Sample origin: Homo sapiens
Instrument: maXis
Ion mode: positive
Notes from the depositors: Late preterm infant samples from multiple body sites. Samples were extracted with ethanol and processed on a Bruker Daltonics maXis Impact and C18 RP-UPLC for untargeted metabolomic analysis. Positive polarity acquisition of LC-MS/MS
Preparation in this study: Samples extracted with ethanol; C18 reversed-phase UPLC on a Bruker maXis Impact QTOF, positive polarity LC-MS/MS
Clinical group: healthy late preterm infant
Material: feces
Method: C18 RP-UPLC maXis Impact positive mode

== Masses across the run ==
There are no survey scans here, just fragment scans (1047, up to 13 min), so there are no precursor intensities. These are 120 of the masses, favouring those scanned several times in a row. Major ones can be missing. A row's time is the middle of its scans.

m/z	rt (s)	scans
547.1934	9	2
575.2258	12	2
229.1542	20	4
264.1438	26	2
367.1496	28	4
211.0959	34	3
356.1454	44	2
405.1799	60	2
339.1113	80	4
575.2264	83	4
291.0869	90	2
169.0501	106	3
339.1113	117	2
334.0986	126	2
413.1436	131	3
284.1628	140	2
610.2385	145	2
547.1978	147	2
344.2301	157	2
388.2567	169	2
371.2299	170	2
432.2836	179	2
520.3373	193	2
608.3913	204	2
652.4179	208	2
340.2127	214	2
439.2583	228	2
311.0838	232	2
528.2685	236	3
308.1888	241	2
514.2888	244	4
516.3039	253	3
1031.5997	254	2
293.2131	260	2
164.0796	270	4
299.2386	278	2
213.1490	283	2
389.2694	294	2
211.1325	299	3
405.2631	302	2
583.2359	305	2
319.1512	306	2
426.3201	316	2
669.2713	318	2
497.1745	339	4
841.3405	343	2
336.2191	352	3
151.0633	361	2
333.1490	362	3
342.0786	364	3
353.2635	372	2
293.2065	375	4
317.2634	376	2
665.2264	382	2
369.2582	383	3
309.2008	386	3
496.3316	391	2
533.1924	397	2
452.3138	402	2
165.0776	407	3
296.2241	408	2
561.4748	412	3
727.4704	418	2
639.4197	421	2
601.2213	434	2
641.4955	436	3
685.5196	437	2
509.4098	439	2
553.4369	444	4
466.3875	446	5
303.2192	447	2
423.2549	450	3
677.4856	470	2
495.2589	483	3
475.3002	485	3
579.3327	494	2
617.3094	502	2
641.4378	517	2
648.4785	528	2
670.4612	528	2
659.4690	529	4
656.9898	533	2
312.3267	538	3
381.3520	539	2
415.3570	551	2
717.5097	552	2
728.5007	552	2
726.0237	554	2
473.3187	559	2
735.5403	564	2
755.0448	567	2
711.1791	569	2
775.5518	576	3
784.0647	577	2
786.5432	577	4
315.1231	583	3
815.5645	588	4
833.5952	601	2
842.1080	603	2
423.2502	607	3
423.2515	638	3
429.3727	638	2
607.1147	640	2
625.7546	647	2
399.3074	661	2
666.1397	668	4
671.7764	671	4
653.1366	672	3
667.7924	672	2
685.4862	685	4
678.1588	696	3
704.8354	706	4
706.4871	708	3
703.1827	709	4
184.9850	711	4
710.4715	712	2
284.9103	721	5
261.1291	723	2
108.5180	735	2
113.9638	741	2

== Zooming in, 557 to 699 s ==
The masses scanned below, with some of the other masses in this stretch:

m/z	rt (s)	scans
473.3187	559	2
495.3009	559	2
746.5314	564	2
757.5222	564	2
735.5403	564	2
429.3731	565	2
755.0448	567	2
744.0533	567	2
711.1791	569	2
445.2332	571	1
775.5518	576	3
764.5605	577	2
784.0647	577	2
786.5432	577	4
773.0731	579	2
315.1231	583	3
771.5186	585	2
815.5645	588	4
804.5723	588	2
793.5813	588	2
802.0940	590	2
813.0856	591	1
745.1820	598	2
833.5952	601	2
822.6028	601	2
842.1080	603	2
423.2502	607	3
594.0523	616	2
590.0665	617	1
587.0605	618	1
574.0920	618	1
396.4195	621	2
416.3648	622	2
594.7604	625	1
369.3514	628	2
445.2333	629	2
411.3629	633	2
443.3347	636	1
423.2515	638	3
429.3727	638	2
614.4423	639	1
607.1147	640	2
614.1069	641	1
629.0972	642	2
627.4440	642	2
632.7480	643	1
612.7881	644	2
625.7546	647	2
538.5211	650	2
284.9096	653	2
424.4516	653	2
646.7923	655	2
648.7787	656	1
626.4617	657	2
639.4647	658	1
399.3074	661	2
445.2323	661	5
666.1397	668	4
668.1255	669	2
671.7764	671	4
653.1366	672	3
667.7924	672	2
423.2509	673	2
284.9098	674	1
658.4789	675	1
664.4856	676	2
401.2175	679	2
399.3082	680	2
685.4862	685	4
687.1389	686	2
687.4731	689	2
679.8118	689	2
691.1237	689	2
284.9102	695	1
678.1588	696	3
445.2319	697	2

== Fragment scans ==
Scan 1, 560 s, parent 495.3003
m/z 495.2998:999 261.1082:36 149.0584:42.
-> The ion is C29H45NaO3P+. Another ion of the same compound would help confirm this.

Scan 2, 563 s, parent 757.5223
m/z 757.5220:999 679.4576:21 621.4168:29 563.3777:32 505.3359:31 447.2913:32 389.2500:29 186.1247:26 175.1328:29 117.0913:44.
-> Best ion formula, uncertain: C42H75N2NaO6P+. Another ion of the same compound would help confirm this. (p = 0.83).
Annotated peaks: 757.5220 C42H75N2NaO6P+ (precursor) | 186.1247 C11H17NNa+ | 175.1328 C9H19O3+ | 117.0913 C6H13O2+

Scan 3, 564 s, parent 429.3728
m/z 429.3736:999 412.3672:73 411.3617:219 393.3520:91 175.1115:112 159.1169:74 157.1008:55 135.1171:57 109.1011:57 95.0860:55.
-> [M+H]+ of C29H48O2; a weak lead is CCC(CCC(C)C1CCC2C3C(=O)C=C4CC(O)CCC4(C)C3CCC12C)C(C)C or something close to it. (p = 0.51).
Possible structures for C29H48O2 [M+H]+ (probability): CCC(CCC(C)C1CCC2C3C(=O)C=C4CC(O)CCC4(C)C3CCC12C)C(C)C (35%) | CCC(CCC(C)C1CCC2C3C(C=O)=C4CC(O)CCC4(C)C3CCC12C)C(C)C (7%) | Stigmastane-3,6-dione, CCC(CCC(C)C1CCC2C3CC(=O)C4CC(=O)CCC4(C)C3CCC12C)C(C)C (5%) | something else (53%)
Annotated peaks: 429.3736 C29H49O2+ (precursor) | 411.3617 C29H47O+ loss of H2O | 393.3520 C29H45+ loss of 2 H2O | 175.1115 C12H15O+ | 159.1169 C12H15+ | 157.1008 C12H13+ | 135.1171 C10H15+ | 109.1011 C8H13+ | 95.0860 C7H11+

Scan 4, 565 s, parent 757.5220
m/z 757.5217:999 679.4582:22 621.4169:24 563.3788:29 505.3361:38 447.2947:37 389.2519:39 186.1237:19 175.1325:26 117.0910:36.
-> Best ion formula, uncertain: C42H75N2NaO6P+. Another ion of the same compound would help confirm this. (p = 0.83).
Annotated peaks: 757.5217 C42H75N2NaO6P+ (precursor) | 186.1237 C11H17NNa+ | 175.1325 C9H19O3+ | 117.0910 C6H13O2+

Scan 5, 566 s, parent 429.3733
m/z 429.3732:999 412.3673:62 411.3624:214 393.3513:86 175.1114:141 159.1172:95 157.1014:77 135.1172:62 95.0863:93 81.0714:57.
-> C29H49O2+; most likely C29H48O2 as [M+H]+. No structure assigned. (p = 0.84).
Possible structures for C29H48O2 [M+H]+ (probability): CCC(CCC(C)C1CCC2C3C(=O)C=C4CC(O)CCC4(C)C3CCC12C)C(C)C (45%) | CCC(CCC(C)C1CCC2C3C(C=O)=C4CC(O)CCC4(C)C3CCC12C)C(C)C (8%) | Stigmastane-3,6-dione, CCC(CCC(C)C1CCC2C3CC(=O)C4CC(=O)CCC4(C)C3CCC12C)C(C)C (6%) | CCC(CCC(C)C1CCC2C3C(=O)C=C4CCC(O)CC4(C)C3CCC12C)C(C)C (3%) | something else (38%)
Annotated peaks: 429.3732 C29H49O2+ (precursor) | 411.3624 C29H47O+ loss of H2O | 393.3513 C29H45+ loss of 2 H2O | 175.1114 C12H15O+ | 159.1172 C12H15+ | 157.1014 C12H13+ | 135.1172 C10H15+ | 95.0863 C7H11+ | 81.0714 C6H9+

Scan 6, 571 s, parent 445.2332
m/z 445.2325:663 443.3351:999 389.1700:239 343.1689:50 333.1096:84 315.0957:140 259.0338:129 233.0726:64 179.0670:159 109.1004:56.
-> Best ion formula, uncertain: C20H39NaO7P+.

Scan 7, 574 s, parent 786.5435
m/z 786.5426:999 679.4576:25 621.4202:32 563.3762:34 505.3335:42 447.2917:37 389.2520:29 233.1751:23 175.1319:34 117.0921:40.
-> Likely the lipid PC O-36:6 (C44H78NO7P, [M+Na]+). Another ion of the same compound would help confirm this. (p = 0.72).
Annotated peaks: 786.5426 C44H78NNaO7P+ (precursor) | 233.1751 C12H25O4+ | 175.1319 C9H19O3+ | 117.0921 C6H13O2+

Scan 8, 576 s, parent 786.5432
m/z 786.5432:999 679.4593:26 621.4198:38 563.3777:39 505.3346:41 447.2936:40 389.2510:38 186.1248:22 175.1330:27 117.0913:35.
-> Best ion formula, uncertain: C44H78NNaO7P+. Another ion of the same compound would help confirm this.

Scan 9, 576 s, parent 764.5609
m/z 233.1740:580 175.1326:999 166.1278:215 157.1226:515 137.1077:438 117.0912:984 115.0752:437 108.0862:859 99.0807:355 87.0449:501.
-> Comes out with scan 7, and the two masses fit one molecule, C44H78NO7P, as [M+Na]+ there and [M+H]+ here. So this ion is probably C44H79NO7P+.
Annotated peaks: 233.1740 C12H25O4+ | 175.1326 C9H19O3+ | 157.1226 C9H17O2+ | 117.0912 C6H13O2+ | 115.0752 C6H11O2+ | 99.0807 C6H11O+ | 87.0449 C4H7O2+

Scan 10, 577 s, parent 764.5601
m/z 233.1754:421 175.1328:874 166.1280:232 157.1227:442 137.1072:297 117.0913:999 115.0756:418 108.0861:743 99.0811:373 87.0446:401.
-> Elutes with scan 7, and the two masses fit one molecule, C44H78NO7P, as [M+Na]+ there and [M+H]+ here. The ion is then C44H79NO7P+.
Annotated peaks: 233.1754 C12H25O4+ | 175.1328 C9H19O3+ | 157.1227 C9H17O2+ | 117.0913 C6H13O2+ | 115.0756 C6H11O2+ | 99.0811 C6H11O+ | 87.0446 C4H7O2+

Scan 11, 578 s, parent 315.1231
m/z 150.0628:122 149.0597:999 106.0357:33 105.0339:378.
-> Likely Diethylene glycol dibenzoate, O=C(OCCOCCOC(=O)c1ccccc1)c1ccccc1 or a close isomer (C18H18O5, [M+H]+). (p = 0.89).
Possible structures for C18H18O5 [M+H]+ (probability): Diethylene glycol dibenzoate, O=C(OCCOCCOC(=O)c1ccccc1)c1ccccc1 (42%) | something else (58%)
Annotated peaks: 149.0597 C9H9O2+ loss of C9H10O3 | 105.0339 C7H5O+

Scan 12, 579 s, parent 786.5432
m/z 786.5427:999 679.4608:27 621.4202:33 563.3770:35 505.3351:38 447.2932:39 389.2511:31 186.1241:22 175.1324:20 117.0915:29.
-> Likely the lipid PC O-36:6 (C44H78NO7P, [M+Na]+). Another ion of the same compound would help confirm this. (p = 0.74).
Annotated peaks: 786.5427 C44H78NNaO7P+ (precursor) | 186.1241 C11H17NNa+ | 175.1324 C9H19O3+ | 117.0915 C6H13O2+

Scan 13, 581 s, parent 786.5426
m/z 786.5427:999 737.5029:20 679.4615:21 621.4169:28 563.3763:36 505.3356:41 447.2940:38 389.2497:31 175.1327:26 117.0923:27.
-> Likely the lipid PC O-36:6 (C44H78NO7P, [M+Na]+). Another ion of the same compound would help confirm this. (p = 0.72).
Annotated peaks: 786.5427 C44H78NNaO7P+ (precursor) | 175.1327 C9H19O3+ | 117.0923 C6H13O2+

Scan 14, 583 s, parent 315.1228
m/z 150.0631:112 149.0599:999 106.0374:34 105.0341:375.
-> Likely Diethylene glycol dibenzoate, O=C(OCCOCCOC(=O)c1ccccc1)c1ccccc1 or a close isomer (C18H18O5, [M+H]+). (p = 0.89).
Possible structures for C18H18O5 [M+H]+ (probability): Diethylene glycol dibenzoate, O=C(OCCOCCOC(=O)c1ccccc1)c1ccccc1 (45%) | something else (55%)
Annotated peaks: 149.0599 C9H9O2+ loss of C9H10O3 | 105.0341 C7H5O+

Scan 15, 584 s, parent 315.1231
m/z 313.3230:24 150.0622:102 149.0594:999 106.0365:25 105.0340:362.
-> Likely Diethylene glycol dibenzoate, O=C(OCCOCCOC(=O)c1ccccc1)c1ccccc1 or a close isomer (C18H18O5, [M+H]+). (p = 0.89).
Possible structures for C18H18O5 [M+H]+ (probability): Diethylene glycol dibenzoate, O=C(OCCOCCOC(=O)c1ccccc1)c1ccccc1 (45%) | something else (55%)
Annotated peaks: 149.0594 C9H9O2+ loss of C9H10O3 | 105.0340 C7H5O+

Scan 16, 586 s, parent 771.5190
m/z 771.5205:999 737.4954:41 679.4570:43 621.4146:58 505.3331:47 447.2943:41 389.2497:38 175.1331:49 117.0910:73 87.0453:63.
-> Best ion formula, uncertain: C42H76O10P+. The call may need more than this one scan. (p = 0.51).
Annotated peaks: 771.5205 C42H76O10P+ (precursor) | 679.4570 C35H68O10P+ loss of C7H8 | 175.1331 C9H19O3+ | 117.0910 C6H13O2+ | 87.0453 C4H7O2+

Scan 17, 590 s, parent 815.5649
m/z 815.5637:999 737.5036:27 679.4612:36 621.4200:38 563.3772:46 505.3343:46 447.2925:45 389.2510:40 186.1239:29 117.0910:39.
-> Best ion formula, uncertain: C46H81NaO8P+. Another ion of the same compound would help confirm this.

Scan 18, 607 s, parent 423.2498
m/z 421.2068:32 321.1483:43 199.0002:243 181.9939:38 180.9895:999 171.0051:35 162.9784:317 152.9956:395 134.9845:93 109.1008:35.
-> C20H40O7P+; most likely C20H39O7P as [M+H]+. No structure assigned. This scan alone may not settle the call. (p = 0.75).
Possible structures for C20H39O7P [M+H]+ (probability): dibutyl 2-dibutoxyphosphorylbutanedioate, CCCCOC(=O)CC(C(=O)OCCCC)P(=O)(OCCCC)OCCCC (26%) | (1,4-dioctoxy-1,4-dioxobutan-2-yl)phosphonic acid, CCCCCCCCOC(=O)CC(C(=O)OCCCCCCCC)P(=O)(O)O (10%) | something else (64%)
Annotated peaks: 321.1483 C14H26O6P+ loss of C6H14O | 199.0002 C4H8O7P+ | 180.9895 C4H6O6P+ | 162.9784 C4H4O5P+ | 152.9956 C3H6O5P+ | 134.9845 C3H4O4P+

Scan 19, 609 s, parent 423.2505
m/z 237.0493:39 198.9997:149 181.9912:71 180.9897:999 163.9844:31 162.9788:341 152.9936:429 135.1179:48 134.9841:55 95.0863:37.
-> C20H40O7P+; most likely C20H39O7P as [M+H]+. No structure assigned. This scan alone may not settle the call. (p = 0.79).
Possible structures for C20H39O7P [M+H]+ (probability): dibutyl 2-dibutoxyphosphorylbutanedioate, CCCCOC(=O)CC(C(=O)OCCCC)P(=O)(OCCCC)OCCCC (26%) | (1,4-dioctoxy-1,4-dioxobutan-2-yl)phosphonic acid, CCCCCCCCOC(=O)CC(C(=O)OCCCCCCCC)P(=O)(O)O (10%) | something else (64%)
Annotated peaks: 198.9997 C4H8O7P+ | 180.9897 C4H6O6P+ | 162.9788 C4H4O5P+ | 152.9936 C3H6O5P+ | 135.1179 C10H15+ | 134.9841 C3H4O4P+

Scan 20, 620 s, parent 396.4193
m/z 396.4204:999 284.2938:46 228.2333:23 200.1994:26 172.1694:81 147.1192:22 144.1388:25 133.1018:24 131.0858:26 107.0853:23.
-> [M+H]+ of C26H53NO; a weak lead is N-hexadecyldecanamide, CCCCCCCCCCCCCCCCNC(=O)CCCCCCCCC or something close to it. (p = 0.52).
Possible structures for C26H53NO [M+H]+ (probability): N-hexadecyldecanamide, CCCCCCCCCCCCCCCCNC(=O)CCCCCCCCC (19%) | N-octyloctadecanamide, CCCCCCCCCCCCCCCCCC(=O)NCCCCCCCC (15%) | 16-methyl-N-octylheptadecanamide, CCCCCCCCNC(=O)CCCCCCCCCCCCCCC(C)C (6%) | amylamine-C21:0, CCCCCCCCCCCCCCCCCCCCC(=O)NCCCCC (4%) | something else (56%)
Annotated peaks: 396.4204 C26H54NO+ (precursor) | 284.2938 C18H38NO+ loss of C8H16 | 228.2333 C14H30NO+ loss of C12H24 | 200.1994 C12H26NO+ loss of C14H28 | 172.1694 C10H22NO+ | 144.1388 C8H18NO+ | 107.0853 C8H11+

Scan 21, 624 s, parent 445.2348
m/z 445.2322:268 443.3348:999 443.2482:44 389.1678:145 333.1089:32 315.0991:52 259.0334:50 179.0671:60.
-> Best ion formula, uncertain: C20H39NaO7P+. Much of the strong signal is not assigned to this ion.

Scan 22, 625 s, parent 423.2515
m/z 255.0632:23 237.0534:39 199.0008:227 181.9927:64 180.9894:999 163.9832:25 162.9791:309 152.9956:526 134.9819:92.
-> C20H40O7P+; most likely C20H39O7P as [M+H]+. No structure assigned. This scan alone may not settle the call. (p = 0.83).
Possible structures for C20H39O7P [M+H]+ (probability): dibutyl 2-dibutoxyphosphorylbutanedioate, CCCCOC(=O)CC(C(=O)OCCCC)P(=O)(OCCCC)OCCCC (30%) | (1,4-dioctoxy-1,4-dioxobutan-2-yl)phosphonic acid, CCCCCCCCOC(=O)CC(C(=O)OCCCCCCCC)P(=O)(O)O (11%) | something else (59%)
Annotated peaks: 180.9894 C4H6O6P+ | 162.9791 C4H4O5P+ | 152.9956 C3H6O5P+

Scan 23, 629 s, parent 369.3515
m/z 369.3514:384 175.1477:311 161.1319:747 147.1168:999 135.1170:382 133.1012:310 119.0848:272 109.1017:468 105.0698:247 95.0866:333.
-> [M+H-2H2O]+ of C27H48O2; a weak lead is 5-beta-cholestan-3-beta,6-beta-diol, CC(C)CCCC(C)C1CCC2C3CC(O)C4CC(O)CCC4(C)C3CCC12C or something close to it. (p = 0.67). Likely class: Steroids and steroid derivatives.
Annotated peaks: 369.3514 C27H45+ (precursor) | 175.1477 C13H19+ loss of C14H26 | 161.1319 C12H17+ | 147.1168 C11H15+ | 135.1170 C10H15+ | 133.1012 C10H13+ | 119.0848 C9H11+ | 109.1017 C8H13+ | 105.0698 C8H9+ | 95.0866 C7H11+

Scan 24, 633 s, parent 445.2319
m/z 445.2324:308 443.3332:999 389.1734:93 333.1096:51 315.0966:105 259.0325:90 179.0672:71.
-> Best ion formula, uncertain: C20H39NaO7P+. Much of the strong signal is not assigned to this ion.

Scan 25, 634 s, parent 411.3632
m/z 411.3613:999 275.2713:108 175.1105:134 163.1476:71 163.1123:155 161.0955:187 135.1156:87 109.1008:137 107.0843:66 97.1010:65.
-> Best ion formula, uncertain: C29H47O+. This scan alone may not settle the call. (p = 0.76).
Possible structures for C29H46O [M+H]+ (probability): Stigmasta-4,6-dien-3-one, CCC(CCC(C)C1CCC2C3C=CC4=CC(=O)CCC4(C)C3CCC12C)C(C)C (11%) | CC=C(CCC(C)C1CCC2C3CC=C4CC(=O)CCC4(C)C3CCC12C)C(C)C (6%) | CCC(CCC(C)C1CCC2C3CC=C4CC(=O)C=CC4(C)C3CCC12C)C(C)C (6%) | Stigmasta-3,5-dien-7-one, CCC(CCC(C)C1CCC2C3C(=O)C=C4C=CCCC4(C)C3CCC12C)C(C)C (4%) | something else (73%)
Annotated peaks: 411.3613 C29H47O+ (precursor) | 275.2713 C20H35+ loss of C9H12O | 175.1105 C12H15O+ | 163.1476 C12H19+ | 163.1123 C11H15O+ | 161.0955 C11H13O+ | 135.1156 C10H15+ | 109.1008 C8H13+ | 107.0843 C8H11+ | 97.1010 C7H13+

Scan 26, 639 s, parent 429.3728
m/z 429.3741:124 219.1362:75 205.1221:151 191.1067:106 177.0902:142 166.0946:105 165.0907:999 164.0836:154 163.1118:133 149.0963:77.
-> C29H49O2+; most likely C29H48O2 as [M+H]+. No structure assigned. (p = 0.74).
Annotated peaks: 429.3741 C29H49O2+ (precursor) | 219.1362 C14H19O2+ | 205.1221 C13H17O2+ | 191.1067 C12H15O2+ | 177.0902 C11H13O2+ | 165.0907 C10H13O2+ | 163.1118 C11H15O+ | 149.0963 C10H13O+

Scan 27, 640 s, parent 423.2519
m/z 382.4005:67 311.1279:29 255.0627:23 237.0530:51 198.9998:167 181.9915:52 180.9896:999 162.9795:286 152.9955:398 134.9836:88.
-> Tentatively dibutyl 2-dibutoxyphosphorylbutanedioate, CCCCOC(=O)CC(C(=O)OCCCC)P(=O)(OCCCC)OCCCC (C20H39O7P, [M+H]+). This scan alone may not settle the call. (p = 0.53).
Possible structures for C20H39O7P [M+H]+ (probability): dibutyl 2-dibutoxyphosphorylbutanedioate, CCCCOC(=O)CC(C(=O)OCCCC)P(=O)(OCCCC)OCCCC (53%) | something else (47%)
Annotated peaks: 237.0530 C8H14O6P+ loss of C12H26O | 198.9998 C4H8O7P+ | 180.9896 C4H6O6P+ | 162.9795 C4H4O5P+ | 152.9955 C3H6O5P+ | 134.9836 C3H4O4P+

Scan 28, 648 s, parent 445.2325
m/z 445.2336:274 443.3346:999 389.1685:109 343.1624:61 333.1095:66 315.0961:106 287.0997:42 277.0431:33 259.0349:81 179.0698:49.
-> Best ion formula, uncertain: C20H39NaO7P+. Much of the strong signal is not assigned to this ion.

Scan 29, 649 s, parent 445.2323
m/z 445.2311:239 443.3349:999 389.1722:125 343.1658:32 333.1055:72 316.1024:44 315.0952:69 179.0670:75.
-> Best ion formula, uncertain: C20H39NaO7P+. Much of the strong signal is not assigned to this ion.

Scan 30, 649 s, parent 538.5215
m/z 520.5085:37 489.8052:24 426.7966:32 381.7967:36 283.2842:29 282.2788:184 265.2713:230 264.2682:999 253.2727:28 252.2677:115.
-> Tentatively the lipid Cer 34:1;O2 (C34H67NO3, [M+H]+). This scan alone may not settle the call. (p = 0.70).
Annotated peaks: 282.2788 C18H36NO+ | 264.2682 C18H34N+ | 252.2677 C17H34N+

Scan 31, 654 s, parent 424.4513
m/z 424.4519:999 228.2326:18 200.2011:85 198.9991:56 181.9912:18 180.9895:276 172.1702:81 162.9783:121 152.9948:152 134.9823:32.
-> The ion is C28H58NO+. This scan alone may not settle the call.

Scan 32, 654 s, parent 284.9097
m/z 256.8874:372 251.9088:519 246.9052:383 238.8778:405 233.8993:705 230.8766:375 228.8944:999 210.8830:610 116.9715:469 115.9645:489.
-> Reads as inorganic or metal-containing ion. (p = 0.80)

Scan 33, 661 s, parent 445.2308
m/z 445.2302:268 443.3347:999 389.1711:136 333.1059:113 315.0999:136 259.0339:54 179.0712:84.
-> Best ion formula, uncertain: C20H39NaO7P+. Much of the strong signal is not assigned to this ion.

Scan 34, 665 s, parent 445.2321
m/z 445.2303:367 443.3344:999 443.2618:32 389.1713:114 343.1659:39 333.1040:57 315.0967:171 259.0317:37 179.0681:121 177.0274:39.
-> Best ion formula, uncertain: C20H39NaO7P+.

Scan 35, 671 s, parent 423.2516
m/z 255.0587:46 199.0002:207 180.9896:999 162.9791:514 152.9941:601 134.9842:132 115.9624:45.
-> Tentatively dibutyl 2-dibutoxyphosphorylbutanedioate, CCCCOC(=O)CC(C(=O)OCCCC)P(=O)(OCCCC)OCCCC (C20H39O7P, [M+H]+). This scan alone may not settle the call. (p = 0.57).
Possible structures for C20H39O7P [M+H]+ (probability): dibutyl 2-dibutoxyphosphorylbutanedioate, CCCCOC(=O)CC(C(=O)OCCCC)P(=O)(OCCCC)OCCCC (57%) | something else (43%)
Annotated peaks: 199.0002 C4H8O7P+ | 180.9896 C4H6O6P+ | 162.9791 C4H4O5P+ | 152.9941 C3H6O5P+ | 134.9842 C3H4O4P+

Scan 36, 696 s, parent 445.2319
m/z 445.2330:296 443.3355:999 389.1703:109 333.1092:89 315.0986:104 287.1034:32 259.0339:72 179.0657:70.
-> Best ion formula, uncertain: C20H39NaO7P+. Much of the strong signal is not assigned to this ion.

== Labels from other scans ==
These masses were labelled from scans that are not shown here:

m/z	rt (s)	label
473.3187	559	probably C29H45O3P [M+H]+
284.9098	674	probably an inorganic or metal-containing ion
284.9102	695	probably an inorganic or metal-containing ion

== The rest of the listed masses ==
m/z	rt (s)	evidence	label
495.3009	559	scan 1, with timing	probably [M+Na]+ of the molecule that gives 473.3187 (C29H45O3P)
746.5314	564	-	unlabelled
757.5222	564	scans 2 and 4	tentatively C42H75N2NaO6P+
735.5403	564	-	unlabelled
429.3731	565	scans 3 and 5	tentatively CCC(CCC(C)C1CCC2C3C(=O)C=C4CC(O)CCC4(C)C3CCC12C)C(C)C or an isomer, C29H48O2 [M+H]+
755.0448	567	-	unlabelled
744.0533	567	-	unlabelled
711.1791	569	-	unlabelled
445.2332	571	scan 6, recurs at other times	tentatively C20H39NaO7P+ (perhaps background, or a peak's tail)
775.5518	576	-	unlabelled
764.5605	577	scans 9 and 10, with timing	probably [M+H]+ of the molecule that gives 786.5432 (likely PC O-36:6)
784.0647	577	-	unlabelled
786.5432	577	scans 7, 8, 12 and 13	likely PC O-36:6, C44H78NO7P [M+Na]+
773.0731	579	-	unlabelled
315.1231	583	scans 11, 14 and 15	likely Diethylene glycol dibenzoate or an isomer, C18H18O5 [M+H]+, usually a lab contaminant
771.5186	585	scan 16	tentatively C42H76O10P+
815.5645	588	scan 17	tentatively C46H81NaO8P+
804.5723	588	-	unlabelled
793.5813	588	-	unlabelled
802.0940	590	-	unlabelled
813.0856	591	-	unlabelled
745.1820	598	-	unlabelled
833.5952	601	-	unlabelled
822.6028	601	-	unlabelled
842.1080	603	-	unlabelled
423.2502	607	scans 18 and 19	probably C20H39O7P [M+H]+
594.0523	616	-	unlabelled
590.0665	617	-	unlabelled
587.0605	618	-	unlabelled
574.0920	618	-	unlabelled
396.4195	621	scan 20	tentatively N-hexadecyldecanamide or an isomer, C26H53NO [M+H]+
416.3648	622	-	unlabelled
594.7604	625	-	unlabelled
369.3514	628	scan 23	tentatively 5-beta-cholestan-3-beta,6-beta-diol or an isomer, C27H48O2 [M+H-2H2O]+
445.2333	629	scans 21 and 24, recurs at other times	tentatively C20H39NaO7P+ (the spectrum may be mixed) (perhaps background, or a peak's tail)
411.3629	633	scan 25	tentatively C29H47O+
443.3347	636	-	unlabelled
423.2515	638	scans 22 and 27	tentatively dibutyl 2-dibutoxyphosphorylbutanedioate, C20H39O7P [M+H]+, usually a lab contaminant
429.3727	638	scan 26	probably C29H48O2 [M+H]+
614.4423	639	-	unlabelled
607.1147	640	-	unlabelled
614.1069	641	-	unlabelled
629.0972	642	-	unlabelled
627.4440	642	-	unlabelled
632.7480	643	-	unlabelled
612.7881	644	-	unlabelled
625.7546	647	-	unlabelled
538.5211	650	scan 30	tentatively Cer 34:1;O2, C34H67NO3 [M+H]+
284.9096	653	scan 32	probably an inorganic or metal-containing ion
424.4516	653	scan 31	probably C28H58NO+
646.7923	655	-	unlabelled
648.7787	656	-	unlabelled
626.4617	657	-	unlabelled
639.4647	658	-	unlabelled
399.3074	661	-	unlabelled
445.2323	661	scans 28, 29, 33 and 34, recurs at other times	tentatively C20H39NaO7P+ (the spectrum may be mixed) (perhaps background, or a peak's tail)
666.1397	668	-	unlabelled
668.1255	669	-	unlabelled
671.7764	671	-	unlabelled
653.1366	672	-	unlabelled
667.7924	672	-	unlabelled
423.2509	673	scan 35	tentatively dibutyl 2-dibutoxyphosphorylbutanedioate, C20H39O7P [M+H]+, usually a lab contaminant
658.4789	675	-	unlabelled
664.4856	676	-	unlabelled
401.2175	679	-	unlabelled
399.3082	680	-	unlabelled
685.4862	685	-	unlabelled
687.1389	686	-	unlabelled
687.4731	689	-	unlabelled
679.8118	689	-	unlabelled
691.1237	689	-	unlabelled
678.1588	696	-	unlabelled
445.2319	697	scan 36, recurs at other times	tentatively C20H39NaO7P+ (the spectrum may be mixed) (perhaps background, or a peak's tail)

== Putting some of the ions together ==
- At 559 s, 2 masses probably come from one molecule, C29H45O3P: 473.3187 [M+H]+ and 495.3009 [M+Na]+.
- At 577 s, 2 masses probably come from one molecule, likely PC O-36:6 (C44H78NO7P): 786.5432 [M+Na]+ and 764.5605 [M+H]+.